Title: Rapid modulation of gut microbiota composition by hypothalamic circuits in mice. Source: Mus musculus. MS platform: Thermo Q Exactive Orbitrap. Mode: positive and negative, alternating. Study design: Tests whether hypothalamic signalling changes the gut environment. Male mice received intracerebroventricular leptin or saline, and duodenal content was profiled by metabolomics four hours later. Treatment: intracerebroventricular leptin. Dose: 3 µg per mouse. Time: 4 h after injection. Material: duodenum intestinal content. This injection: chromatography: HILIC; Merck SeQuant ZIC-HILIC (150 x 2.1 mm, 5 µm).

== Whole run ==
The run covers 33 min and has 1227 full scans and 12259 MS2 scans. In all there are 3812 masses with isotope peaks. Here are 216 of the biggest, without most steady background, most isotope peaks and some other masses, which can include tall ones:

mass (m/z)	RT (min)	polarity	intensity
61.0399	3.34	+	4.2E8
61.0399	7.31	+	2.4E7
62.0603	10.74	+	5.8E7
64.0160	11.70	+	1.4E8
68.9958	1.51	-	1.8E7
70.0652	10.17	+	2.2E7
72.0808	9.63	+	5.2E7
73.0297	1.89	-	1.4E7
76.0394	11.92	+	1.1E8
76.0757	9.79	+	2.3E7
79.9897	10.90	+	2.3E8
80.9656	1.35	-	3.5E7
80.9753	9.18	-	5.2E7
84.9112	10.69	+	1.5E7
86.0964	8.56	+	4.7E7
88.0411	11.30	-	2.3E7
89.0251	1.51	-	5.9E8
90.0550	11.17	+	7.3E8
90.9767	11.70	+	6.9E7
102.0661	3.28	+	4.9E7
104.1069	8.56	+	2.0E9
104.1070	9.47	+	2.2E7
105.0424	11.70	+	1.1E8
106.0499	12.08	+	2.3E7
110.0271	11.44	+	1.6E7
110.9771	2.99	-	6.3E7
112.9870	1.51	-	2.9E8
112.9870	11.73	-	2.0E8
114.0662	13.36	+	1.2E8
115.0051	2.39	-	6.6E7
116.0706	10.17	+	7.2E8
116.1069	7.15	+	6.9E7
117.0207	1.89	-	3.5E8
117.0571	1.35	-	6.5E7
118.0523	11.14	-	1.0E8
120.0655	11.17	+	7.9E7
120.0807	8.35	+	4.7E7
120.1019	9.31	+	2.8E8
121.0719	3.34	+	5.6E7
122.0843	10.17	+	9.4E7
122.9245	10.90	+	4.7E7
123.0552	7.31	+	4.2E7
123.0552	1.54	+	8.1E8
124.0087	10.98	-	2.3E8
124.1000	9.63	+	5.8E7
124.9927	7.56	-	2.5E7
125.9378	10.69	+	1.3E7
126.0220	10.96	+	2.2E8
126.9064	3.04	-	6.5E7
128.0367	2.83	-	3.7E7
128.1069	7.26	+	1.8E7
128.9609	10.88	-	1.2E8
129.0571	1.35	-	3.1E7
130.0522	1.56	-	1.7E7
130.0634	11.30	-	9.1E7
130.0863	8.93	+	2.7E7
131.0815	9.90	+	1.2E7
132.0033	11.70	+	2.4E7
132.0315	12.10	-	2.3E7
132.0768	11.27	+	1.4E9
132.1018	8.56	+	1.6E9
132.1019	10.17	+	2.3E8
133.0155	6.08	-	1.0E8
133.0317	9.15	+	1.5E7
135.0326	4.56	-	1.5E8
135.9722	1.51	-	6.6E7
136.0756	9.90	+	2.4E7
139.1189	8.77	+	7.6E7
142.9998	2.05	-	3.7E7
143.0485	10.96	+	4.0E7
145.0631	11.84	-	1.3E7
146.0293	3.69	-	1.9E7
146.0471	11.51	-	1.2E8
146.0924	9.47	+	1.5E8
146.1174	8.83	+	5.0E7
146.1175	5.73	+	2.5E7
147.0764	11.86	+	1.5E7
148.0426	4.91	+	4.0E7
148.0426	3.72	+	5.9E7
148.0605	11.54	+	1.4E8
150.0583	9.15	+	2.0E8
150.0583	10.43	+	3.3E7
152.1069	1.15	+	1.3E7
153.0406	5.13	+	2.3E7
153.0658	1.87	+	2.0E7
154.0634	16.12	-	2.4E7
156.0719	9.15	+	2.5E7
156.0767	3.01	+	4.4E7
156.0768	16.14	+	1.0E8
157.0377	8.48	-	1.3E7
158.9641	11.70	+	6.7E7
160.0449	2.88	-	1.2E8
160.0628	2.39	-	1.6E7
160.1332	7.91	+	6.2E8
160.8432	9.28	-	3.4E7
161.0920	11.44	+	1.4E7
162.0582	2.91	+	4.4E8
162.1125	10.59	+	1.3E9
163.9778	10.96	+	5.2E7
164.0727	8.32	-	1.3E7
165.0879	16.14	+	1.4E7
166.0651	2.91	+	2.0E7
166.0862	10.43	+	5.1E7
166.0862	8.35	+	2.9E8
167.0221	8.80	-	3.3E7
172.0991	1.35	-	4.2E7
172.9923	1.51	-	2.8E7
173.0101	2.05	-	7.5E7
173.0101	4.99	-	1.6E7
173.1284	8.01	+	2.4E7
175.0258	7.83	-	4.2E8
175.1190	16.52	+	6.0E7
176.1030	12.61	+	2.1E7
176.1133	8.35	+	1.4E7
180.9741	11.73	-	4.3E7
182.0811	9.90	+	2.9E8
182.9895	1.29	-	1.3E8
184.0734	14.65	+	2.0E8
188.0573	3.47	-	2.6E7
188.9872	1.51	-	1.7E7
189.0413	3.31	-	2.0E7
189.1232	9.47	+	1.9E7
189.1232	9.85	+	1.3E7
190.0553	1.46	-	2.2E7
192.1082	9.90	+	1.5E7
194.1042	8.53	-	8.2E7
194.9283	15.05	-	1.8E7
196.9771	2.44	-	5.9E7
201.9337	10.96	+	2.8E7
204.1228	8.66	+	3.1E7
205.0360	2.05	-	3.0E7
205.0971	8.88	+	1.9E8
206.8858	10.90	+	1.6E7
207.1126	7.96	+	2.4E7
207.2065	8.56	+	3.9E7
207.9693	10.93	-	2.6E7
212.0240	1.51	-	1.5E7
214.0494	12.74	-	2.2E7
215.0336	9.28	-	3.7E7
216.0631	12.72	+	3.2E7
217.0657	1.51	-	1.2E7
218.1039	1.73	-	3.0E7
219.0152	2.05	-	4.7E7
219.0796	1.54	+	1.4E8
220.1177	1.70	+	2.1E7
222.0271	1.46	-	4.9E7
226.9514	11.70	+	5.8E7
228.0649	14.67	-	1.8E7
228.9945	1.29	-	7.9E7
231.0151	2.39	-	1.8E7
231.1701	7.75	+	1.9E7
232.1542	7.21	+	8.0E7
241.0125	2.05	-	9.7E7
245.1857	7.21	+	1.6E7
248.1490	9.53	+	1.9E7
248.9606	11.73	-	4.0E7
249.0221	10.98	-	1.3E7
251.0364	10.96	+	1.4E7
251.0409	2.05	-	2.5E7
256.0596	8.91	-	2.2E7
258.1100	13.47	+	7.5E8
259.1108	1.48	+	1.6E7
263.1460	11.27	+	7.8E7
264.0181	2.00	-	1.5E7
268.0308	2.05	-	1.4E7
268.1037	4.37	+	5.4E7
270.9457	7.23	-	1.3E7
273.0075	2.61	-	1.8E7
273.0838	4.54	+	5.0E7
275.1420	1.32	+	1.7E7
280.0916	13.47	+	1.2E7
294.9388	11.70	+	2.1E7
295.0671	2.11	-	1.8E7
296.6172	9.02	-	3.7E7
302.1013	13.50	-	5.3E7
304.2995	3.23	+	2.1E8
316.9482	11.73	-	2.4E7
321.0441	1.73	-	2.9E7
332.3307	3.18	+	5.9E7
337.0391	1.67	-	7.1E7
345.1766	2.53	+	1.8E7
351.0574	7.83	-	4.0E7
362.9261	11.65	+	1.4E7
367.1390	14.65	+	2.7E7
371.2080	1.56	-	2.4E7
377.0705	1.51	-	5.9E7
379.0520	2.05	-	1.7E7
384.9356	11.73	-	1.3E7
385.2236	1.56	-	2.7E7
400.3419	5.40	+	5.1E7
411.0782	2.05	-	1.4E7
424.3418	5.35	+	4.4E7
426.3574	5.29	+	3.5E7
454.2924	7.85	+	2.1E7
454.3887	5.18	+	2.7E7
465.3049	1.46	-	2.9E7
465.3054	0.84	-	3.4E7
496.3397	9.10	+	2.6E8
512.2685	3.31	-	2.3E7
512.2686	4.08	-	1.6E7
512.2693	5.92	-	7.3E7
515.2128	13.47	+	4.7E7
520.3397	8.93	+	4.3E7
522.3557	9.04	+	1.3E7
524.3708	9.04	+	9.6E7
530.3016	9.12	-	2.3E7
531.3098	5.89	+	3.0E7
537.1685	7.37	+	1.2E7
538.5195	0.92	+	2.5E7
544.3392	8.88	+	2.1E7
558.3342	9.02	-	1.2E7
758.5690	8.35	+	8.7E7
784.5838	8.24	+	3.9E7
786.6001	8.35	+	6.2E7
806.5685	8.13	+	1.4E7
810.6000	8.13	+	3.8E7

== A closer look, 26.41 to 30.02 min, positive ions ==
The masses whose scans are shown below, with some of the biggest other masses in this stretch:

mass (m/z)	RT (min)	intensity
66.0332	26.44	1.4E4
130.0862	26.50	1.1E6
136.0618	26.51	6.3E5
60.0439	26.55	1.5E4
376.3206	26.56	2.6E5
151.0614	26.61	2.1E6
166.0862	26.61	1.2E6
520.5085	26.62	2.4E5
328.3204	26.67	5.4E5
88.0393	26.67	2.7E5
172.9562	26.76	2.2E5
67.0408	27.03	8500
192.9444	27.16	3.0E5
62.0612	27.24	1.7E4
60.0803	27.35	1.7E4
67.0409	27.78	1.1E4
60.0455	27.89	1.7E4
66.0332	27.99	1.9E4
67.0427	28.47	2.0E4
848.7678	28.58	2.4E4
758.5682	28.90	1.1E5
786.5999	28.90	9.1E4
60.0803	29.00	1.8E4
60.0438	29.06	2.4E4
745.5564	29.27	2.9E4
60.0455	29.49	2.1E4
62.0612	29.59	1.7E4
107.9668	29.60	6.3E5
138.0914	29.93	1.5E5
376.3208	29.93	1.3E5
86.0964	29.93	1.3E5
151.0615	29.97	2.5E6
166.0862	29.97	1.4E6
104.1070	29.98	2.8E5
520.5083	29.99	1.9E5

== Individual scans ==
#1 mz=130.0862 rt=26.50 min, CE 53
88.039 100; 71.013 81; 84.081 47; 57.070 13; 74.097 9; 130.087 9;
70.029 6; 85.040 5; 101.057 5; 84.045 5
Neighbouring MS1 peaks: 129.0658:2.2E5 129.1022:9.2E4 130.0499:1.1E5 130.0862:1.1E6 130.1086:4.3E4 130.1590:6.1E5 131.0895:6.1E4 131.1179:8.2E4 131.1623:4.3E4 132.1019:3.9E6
Likely formula C6H11NO2 ([M+H]+, ion C6H12NO2+).
Peak formulas, by exact mass:
57.070: C4H9+
70.029: C3H4NO+
71.013: C3H3O2+
74.097: C4H12N+
84.045: C4H6NO+
84.081: C5H10N+
88.039: C3H6NO2+
130.087: C6H12NO2+ precursor
Structure candidates for C6H11NO2 [M+H]+, most likely first:
CC(C)NC(=O)C=CO (in silico), p=0.09
3-propoxyprop-2-enamide, CCCOC=CC(N)=O, p=0.03
3-hydroxy-N-propylprop-2-enamide, CCCNC(=O)C=CO, p=0.03
something else, p=0.85

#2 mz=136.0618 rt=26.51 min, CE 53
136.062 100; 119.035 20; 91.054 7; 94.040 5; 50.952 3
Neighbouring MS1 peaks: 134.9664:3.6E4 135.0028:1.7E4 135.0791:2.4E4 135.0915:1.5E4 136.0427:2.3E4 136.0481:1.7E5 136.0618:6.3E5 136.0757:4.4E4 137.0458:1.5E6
Composition C5H6N5+; not identified further. Class: Imidazopyrimidines.
Peak formulas, by exact mass:
94.040: C4H4N3+
119.035: C5H3N4+
136.062: C5H6N5+ precursor

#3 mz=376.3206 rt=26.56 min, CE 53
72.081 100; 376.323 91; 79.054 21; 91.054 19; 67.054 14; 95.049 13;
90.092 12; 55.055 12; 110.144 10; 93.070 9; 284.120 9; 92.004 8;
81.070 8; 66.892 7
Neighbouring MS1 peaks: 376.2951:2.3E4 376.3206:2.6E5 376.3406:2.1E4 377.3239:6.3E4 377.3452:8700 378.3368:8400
Best ion formula, uncertain: C24H42NO2+.
Peak formulas, by exact mass:
55.055: C4H7+
67.054: C5H7+
72.081: C4H10N+
79.054: C6H7+
81.070: C6H9+
90.092: C4H12NO+
91.054: C7H7+
93.070: C7H9+
95.049: C6H7O+
376.323: C24H42NO2+ precursor
Structure candidates for C24H41NO2 [M+H]+, most likely first:
CCCCCC=CCC=CCC=CCC=CCCCC(=O)OCCN(C)C, p=0.13
N-(4-hydroxybutyl)icosa-5,8,11,14-tetraenamide, CCCCCC=CCC=CCC=CCC=CCCCC(=O)NCCCCO, p=0.11
CCCCCCC#CC1CCCC1CC=CCCCC(=O)OCCN(C)C, p=0.05
something else, p=0.71

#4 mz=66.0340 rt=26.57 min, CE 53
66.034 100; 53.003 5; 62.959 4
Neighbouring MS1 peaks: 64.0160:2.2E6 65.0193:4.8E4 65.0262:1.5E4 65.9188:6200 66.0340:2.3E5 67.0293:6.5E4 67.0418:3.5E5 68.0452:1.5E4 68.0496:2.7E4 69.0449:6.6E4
Best ion formula, uncertain: C4H4N+. This ion alone may not settle the call.

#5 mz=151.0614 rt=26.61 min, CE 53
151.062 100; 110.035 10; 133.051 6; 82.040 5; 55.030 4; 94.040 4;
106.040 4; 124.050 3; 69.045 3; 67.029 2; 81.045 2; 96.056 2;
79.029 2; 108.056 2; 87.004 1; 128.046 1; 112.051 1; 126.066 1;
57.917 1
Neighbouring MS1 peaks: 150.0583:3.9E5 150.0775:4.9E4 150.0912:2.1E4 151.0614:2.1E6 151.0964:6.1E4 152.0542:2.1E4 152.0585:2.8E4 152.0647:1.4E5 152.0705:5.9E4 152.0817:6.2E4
Composition C6H7N4O+; not identified further. Class: Imidazopyrimidines.
Peak formulas, by exact mass:
55.030: C2H3N2+
67.029: C3H3N2+
69.045: C3H5N2+
79.029: C4H3N2+
81.045: C4H5N2+
82.040: C3H4N3+
94.040: C4H4N3+
96.056: C4H6N3+
106.040: C5H4N3+
108.056: C5H6N3+
110.035: C4H4N3O+
112.051: C4H6N3O+
124.050: C5H6N3O+
133.051: C6H5N4+
151.062: C6H7N4O+ precursor

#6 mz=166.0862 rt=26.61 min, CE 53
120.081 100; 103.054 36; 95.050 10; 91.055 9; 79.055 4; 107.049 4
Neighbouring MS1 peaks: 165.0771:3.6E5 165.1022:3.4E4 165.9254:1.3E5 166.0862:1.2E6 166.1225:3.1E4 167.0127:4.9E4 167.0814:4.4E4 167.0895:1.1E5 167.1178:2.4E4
C9H11NO2, seen as [M+H]+. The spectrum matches Phenylalanine, NC(Cc1ccccc1)C(=O)O (MSI level 2). Belongs to Organic acids and derivatives > Carboxylic acids and derivatives.
Peak formulas, by exact mass:
79.055: C6H7+ from *c1ccccc1
91.055: C7H7+ benzyl/tropylium
95.050: C6H7O+
103.054: C8H7+
107.049: C7H7O+
120.081: C8H10N+ phenylalanine immonium

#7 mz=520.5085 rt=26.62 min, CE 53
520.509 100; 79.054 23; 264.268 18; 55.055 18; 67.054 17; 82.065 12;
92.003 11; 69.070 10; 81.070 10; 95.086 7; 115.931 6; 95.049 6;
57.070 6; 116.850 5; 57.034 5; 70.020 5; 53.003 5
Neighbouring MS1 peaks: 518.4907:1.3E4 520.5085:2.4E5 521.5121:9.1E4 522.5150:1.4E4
Cer 18:1;O2/16:0, C34H67NO3, [M+H-H2O]+; ceramide by its class-specific fragments. Double-bond positions are not determined.
Peak formulas, by exact mass:
53.003: C3HO+
55.055: C4H7+
57.034: C3H5O+
57.070: C4H9+
67.054: C5H7+
69.070: C5H9+
79.054: C6H7+
81.070: C6H9+
82.065: C5H8N+
95.049: C6H7O+
95.086: C7H11+
264.268: C18H34N+
520.509: C34H66NO2+ precursor

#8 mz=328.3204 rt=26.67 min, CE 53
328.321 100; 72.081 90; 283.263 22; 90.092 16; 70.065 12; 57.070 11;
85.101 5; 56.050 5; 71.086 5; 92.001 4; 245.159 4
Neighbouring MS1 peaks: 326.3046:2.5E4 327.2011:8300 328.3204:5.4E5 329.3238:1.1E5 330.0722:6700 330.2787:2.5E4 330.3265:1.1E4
Likely formula C20H41NO2 ([M+H]+, ion C20H42NO2+). Class: Fatty Acyls.
Peak formulas, by exact mass:
56.050: C3H6N+
57.070: C4H9+
70.065: C4H8N+
71.086: C5H11+
72.081: C4H10N+
85.101: C6H13+
90.092: C4H12NO+
283.263: C18H35O2+
328.321: C20H42NO2+ precursor
Structure candidates for C20H41NO2 [M+H]+, most likely first:
2-(dimethylamino)ethyl hexadecanoate, CCCCCCCCCCCCCCCC(=O)OCCN(C)C, p=0.16
1-(dimethylamino)ethyl hexadecanoate, CCCCCCCCCCCCCCCC(=O)OC(C)N(C)C, p=0.09
something else, p=0.75

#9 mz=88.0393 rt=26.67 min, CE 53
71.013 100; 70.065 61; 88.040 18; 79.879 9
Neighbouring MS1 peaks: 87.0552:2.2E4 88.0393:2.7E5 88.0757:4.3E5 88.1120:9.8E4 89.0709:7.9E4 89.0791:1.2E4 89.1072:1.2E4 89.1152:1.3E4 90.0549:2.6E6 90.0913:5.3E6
Composition C3H6NO2+; not identified further.
Peak formulas, by exact mass:
71.013: C3H3O2+
88.040: C3H6NO2+ precursor

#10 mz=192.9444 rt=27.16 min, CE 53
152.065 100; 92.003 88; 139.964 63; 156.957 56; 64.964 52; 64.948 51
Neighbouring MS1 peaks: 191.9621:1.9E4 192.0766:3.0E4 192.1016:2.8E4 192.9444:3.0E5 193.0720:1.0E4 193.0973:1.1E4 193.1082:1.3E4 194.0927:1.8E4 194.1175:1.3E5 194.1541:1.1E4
Likely inorganic or metal-containing ion.

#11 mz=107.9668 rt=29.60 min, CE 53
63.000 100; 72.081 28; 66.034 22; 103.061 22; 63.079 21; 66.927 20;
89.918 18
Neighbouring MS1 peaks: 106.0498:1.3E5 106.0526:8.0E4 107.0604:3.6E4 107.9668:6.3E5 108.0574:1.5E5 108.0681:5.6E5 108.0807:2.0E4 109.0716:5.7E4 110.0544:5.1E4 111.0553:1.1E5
No confident match or formula. The spectrum may be mixed.

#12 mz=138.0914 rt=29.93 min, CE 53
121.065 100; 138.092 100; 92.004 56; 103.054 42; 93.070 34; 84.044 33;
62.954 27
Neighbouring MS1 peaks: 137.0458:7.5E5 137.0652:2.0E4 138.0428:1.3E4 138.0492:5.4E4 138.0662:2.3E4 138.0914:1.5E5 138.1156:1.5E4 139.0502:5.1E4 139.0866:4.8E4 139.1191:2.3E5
Likely formula C8H11NO ([M+H]+, ion C8H12NO+).
Peak formulas, by exact mass:
84.044: C4H6NO+
93.070: C7H9+
103.054: C8H7+
121.065: C8H9O+
138.092: C8H12NO+ precursor
Structure candidates for C8H11NO [M+H]+, most likely first:
Tyramine, NCCc1ccc(O)cc1, p=0.07
2-Phenylglycinol, NC(CO)c1ccccc1, p=0.03
something else, p=0.90

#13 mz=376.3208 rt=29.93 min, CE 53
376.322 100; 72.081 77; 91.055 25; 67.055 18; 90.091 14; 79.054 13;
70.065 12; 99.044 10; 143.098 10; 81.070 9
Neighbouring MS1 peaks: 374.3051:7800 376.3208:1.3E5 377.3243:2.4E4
Likely formula C24H41NO2 ([M+H]+, ion C24H42NO2+). Class: Fatty Acyls.
Peak formulas, by exact mass:
67.055: C5H7+
70.065: C4H8N+
72.081: C4H10N+
79.054: C6H7+
81.070: C6H9+
90.091: C4H12NO+
91.055: C7H7+
99.044: C5H7O2+
376.322: C24H42NO2+ precursor
Structure candidates for C24H41NO2 [M+H]+, most likely first:
CCCCCC=CCC=CCC=CCC=CCCCC(=O)OCCN(C)C, p=0.46
CCCCCCC#CC1CCCC1CC=CCCCC(=O)OCCN(C)C, p=0.09
N-(4-hydroxybutyl)icosa-5,8,11,14-tetraenamide, CCCCCC=CCC=CCC=CCC=CCCCC(=O)NCCCCO, p=0.08
something else, p=0.37

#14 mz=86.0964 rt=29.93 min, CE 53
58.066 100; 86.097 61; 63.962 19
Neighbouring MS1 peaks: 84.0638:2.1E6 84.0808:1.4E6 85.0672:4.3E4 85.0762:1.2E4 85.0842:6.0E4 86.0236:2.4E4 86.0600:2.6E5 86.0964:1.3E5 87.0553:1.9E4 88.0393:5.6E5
Composition C5H12N+; not identified further. This ion alone may not settle the call.
Peak formulas, by exact mass:
58.066: C3H8N+
86.097: C5H12N+ precursor

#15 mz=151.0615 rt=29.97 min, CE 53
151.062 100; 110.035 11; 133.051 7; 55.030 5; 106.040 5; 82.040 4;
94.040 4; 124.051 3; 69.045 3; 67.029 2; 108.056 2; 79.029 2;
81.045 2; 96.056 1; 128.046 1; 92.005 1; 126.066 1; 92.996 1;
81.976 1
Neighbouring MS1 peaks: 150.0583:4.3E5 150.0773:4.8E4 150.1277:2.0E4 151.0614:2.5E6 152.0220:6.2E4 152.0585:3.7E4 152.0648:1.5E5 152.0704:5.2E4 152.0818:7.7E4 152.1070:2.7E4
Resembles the [M+H]+ spectrum of Hypoxanthine (O=c1[nH]cnc2[nH]cnc12, m/z 137.0458); the precursor differs by +CH2. So [M+H]+ of C6H6N4O. The link is tentative.
Peak formulas, by exact mass:
55.030: C2H3N2+
67.029: C3H3N2+
69.045: C3H5N2+
79.029: C4H3N2+
81.045: C4H5N2+
82.040: C3H4N3+
94.040: C4H4N3+
96.056: C4H6N3+
106.040: C5H4N3+
108.056: C5H6N3+
110.035: C4H4N3O+
124.051: C5H6N3O+
133.051: C6H5N4+
151.062: C6H7N4O+ precursor

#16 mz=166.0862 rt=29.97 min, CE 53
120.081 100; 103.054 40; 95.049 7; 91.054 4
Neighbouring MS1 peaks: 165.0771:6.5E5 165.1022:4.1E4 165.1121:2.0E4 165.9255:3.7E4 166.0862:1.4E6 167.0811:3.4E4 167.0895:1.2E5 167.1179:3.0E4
Best structure, with high confidence: Phenylalanine, NC(Cc1ccccc1)C(=O)O (C9H11NO2, [M+H]+). Class: Carboxylic acids and derivatives.
Peak formulas, by exact mass:
91.054: C7H7+ benzyl/tropylium
95.049: C6H7O+
103.054: C8H7+
120.081: C8H10N+ phenylalanine immonium
Structure candidates for C9H11NO2 [M+H]+, most likely first:
Phenylalanine, NC(Cc1ccccc1)C(=O)O, p=0.95
something else, p=0.05

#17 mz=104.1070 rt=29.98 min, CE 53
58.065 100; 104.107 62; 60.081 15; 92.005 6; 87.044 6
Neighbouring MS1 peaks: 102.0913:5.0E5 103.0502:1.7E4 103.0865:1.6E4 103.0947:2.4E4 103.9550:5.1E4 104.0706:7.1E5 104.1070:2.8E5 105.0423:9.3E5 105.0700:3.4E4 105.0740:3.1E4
Composition C5H14NO+; not identified further. Class: Organonitrogen compounds.
Peak formulas, by exact mass:
58.065: C3H8N+
60.081: C3H10N+
104.107: C5H14NO+ precursor

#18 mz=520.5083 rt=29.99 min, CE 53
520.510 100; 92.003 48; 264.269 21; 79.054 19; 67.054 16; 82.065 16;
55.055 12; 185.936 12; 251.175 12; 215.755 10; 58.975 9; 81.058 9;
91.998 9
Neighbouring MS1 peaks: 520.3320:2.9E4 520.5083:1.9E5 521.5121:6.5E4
ceramide; Cer 18:1;O2/16:0; C34H67NO3; [M+H-H2O]+. Double-bond positions are not determined.
Peak formulas, by exact mass:
55.055: C4H7+
67.054: C5H7+
79.054: C6H7+
82.065: C5H8N+
264.269: C18H34N+
520.510: C34H66NO2+ precursor

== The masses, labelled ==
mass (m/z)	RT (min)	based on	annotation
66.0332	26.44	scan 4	tentatively C4H4N+
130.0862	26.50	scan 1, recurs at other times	probably C6H11NO2 [M+H]+ (perhaps background, or a peak's tail)
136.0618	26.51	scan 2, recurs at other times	C5H6N5+ (perhaps background, or a peak's tail)
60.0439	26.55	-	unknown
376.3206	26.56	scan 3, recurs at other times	tentatively C24H42NO2+ (perhaps background, or a peak's tail)
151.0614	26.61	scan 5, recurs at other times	C6H7N4O+ (perhaps background, or a peak's tail)
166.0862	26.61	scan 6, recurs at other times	putatively Phenylalanine, C9H11NO2 [M+H]+ (perhaps background, or a peak's tail)
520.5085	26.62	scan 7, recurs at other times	Cer 18:1;O2/16:0, C34H67NO3 [M+H-H2O]+ (perhaps background, or a peak's tail)
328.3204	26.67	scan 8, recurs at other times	probably C20H41NO2 [M+H]+ (perhaps background, or a peak's tail)
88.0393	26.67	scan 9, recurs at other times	C3H6NO2+ (perhaps background, or a peak's tail)
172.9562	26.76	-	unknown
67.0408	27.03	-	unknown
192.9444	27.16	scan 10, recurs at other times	probably an inorganic or metal-containing ion (perhaps background, or a peak's tail)
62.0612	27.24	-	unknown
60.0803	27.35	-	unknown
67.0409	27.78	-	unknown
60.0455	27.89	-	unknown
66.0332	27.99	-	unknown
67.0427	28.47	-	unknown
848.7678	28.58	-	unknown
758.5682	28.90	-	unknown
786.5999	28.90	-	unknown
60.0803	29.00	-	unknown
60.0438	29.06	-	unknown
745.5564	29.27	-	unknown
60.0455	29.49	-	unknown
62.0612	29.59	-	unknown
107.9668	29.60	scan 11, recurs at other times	unknown (perhaps background, or a peak's tail)
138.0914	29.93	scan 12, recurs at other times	probably C8H11NO [M+H]+ (perhaps background, or a peak's tail)
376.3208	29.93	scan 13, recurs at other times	probably C24H41NO2 [M+H]+ (perhaps background, or a peak's tail)
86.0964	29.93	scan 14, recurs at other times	probably C5H12N+ (perhaps background, or a peak's tail)
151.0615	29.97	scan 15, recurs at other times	probably C6H6N4O [M+H]+ (perhaps background, or a peak's tail)
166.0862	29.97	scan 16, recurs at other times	Phenylalanine, C9H11NO2 [M+H]+ (perhaps background, or a peak's tail)
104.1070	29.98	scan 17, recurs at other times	C5H14NO+ (perhaps background, or a peak's tail)
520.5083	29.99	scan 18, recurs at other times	Cer 18:1;O2/16:0, C34H67NO3 [M+H-H2O]+ (perhaps background, or a peak's tail)